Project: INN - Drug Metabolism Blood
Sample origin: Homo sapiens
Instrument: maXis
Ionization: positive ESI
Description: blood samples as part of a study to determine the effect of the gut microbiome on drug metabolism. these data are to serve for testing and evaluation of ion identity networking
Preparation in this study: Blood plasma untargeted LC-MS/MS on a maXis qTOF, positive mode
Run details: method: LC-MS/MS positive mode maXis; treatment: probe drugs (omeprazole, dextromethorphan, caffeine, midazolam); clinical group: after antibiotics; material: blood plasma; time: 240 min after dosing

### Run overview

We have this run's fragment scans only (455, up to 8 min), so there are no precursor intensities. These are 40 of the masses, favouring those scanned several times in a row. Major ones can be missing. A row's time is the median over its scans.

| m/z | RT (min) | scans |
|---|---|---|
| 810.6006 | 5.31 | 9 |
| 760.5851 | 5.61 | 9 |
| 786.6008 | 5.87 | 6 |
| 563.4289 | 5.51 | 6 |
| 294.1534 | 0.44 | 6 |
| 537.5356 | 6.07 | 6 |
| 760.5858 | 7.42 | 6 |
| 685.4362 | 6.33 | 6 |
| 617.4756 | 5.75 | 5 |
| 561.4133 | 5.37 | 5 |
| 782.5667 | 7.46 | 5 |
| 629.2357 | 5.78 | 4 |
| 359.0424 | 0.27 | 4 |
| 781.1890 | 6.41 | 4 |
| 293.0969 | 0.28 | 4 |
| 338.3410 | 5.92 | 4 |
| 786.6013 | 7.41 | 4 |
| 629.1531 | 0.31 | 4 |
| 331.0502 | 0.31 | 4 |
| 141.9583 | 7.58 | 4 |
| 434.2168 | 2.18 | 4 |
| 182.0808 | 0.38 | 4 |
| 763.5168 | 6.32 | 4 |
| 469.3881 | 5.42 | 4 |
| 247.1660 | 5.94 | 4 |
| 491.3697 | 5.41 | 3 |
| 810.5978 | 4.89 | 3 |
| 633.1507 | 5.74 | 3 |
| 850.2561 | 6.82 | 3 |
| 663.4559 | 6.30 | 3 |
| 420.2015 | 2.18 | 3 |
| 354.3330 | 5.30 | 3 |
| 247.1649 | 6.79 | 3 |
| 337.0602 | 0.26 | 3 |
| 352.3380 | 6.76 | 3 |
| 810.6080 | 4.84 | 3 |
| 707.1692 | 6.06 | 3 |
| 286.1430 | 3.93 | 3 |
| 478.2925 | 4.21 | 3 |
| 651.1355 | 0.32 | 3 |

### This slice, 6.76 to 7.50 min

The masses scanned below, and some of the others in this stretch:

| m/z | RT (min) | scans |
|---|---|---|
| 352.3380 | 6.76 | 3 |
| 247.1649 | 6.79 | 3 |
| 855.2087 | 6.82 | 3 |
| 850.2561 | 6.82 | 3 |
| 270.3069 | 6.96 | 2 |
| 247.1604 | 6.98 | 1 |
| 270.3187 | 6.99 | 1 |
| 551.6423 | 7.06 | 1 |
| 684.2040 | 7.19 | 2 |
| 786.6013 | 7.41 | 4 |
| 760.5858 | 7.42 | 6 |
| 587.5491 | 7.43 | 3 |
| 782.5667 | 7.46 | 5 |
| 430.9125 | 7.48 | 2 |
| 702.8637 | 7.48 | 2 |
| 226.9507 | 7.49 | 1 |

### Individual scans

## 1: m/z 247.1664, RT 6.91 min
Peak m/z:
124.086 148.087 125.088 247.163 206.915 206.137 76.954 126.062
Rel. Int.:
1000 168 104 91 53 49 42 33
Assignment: Composition C12H19N6+; not identified further.
Peak formulas, by exact mass:
  124.086 = C6H10N3+
  148.087 = C8H10N3+ loss of C4H9N3

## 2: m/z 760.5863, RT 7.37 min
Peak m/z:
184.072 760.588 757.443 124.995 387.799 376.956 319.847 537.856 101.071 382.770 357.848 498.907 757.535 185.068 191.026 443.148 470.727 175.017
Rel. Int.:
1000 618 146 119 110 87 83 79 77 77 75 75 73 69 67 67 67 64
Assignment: PC 34:1, C42H82NO8P, [M+H]+; phosphatidylcholine by its class-specific fragments.
Peak formulas, by exact mass:
  184.072 = C5H15NO4P+
  760.588 = C42H83NO8P+ (precursor)

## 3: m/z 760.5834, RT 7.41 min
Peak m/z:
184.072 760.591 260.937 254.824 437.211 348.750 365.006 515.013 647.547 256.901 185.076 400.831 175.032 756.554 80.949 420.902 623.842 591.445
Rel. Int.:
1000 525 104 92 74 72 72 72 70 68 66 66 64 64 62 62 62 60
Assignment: PC 34:1, C42H82NO8P, [M+H]+; phosphatidylcholine by its class-specific fragments.
Peak formulas, by exact mass:
  184.072 = C5H15NO4P+
  591.445 = C32H64O7P+
  760.591 = C42H83NO8P+ (precursor)

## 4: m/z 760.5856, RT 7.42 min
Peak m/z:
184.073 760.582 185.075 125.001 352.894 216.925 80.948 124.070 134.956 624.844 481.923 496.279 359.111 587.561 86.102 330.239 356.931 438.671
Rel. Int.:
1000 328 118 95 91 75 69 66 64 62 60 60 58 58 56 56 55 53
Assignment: PC 34:1, C42H82NO8P, [M+H]+; phosphatidylcholine by its class-specific fragments. Only the total of carbons and double bonds is known.
Peak formulas, by exact mass:
  125.001 = C2H6O4P+
  184.073 = C5H15NO4P+
  760.582 = C42H83NO8P+ (precursor)

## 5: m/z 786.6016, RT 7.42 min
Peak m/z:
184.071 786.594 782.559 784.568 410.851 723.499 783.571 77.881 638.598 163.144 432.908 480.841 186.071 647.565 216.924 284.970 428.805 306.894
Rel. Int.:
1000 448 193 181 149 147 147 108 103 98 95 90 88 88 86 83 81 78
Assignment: Lipid: PC 36:2 (C44H84NO8P, [M+H]+). Only the total of carbons and double bonds is known.
Peak formulas, by exact mass:
  184.071 = C5H15NO4P+
  647.565 = C41H75O5+
  786.594 = C44H85NO8P+ (precursor)

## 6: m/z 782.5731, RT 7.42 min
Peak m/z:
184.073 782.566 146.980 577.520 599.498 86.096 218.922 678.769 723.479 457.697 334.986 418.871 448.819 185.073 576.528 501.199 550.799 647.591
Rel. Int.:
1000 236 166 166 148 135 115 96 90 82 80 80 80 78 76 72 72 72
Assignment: Elutes with scan 2, and the two masses fit one molecule, C42H82NO8P, as [M+H]+ there and [M+Na]+ here. That would make the ion C42H82NNaO8P+.
Peak formulas, by exact mass:
  86.096 = C5H12N+
  146.980 = C2H5NaO4P+
  782.566 = C42H82NNaO8P+ (precursor)

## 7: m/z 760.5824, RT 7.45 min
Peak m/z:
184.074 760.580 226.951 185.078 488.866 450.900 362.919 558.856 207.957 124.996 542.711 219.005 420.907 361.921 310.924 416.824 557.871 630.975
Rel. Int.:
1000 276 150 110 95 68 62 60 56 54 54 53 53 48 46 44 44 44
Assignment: PC 34:1, C42H82NO8P, [M+H]+; phosphatidylcholine by its class-specific fragments. Sum composition; the individual chains are not resolved.

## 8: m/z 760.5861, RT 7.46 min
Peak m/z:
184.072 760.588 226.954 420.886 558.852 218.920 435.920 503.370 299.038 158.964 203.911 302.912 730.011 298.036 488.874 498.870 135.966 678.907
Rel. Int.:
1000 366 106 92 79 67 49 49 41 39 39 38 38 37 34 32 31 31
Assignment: Level 3: PC 34:1 | C42H82NO8P | [M+H]+.
Peak formulas, by exact mass:
  184.072 = C5H15NO4P+
  760.588 = C42H83NO8P+ (precursor)

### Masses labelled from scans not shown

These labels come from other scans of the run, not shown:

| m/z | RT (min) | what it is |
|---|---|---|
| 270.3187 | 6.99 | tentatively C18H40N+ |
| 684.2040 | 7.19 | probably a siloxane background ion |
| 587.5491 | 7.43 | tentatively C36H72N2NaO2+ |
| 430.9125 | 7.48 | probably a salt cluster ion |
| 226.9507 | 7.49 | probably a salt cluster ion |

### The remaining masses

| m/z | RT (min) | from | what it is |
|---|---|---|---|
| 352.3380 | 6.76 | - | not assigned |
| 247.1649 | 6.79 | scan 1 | C12H19N6+ |
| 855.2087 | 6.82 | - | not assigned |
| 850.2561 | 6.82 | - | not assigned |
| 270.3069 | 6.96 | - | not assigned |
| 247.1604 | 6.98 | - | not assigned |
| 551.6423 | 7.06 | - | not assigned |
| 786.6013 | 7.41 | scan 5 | PC 36:2, C44H84NO8P [M+H]+ |
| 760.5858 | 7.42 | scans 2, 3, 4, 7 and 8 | PC 34:1, C42H82NO8P [M+H]+ |
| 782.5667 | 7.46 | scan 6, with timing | probably [M+Na]+ of the molecule that gives 760.5858 (PC 34:1) |
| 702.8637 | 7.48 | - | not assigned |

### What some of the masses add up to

- At 7.42 min, 2 masses probably come from one molecule, PC 34:1 (C42H82NO8P): 760.5858 [M+H]+ and 782.5667 [M+Na]+.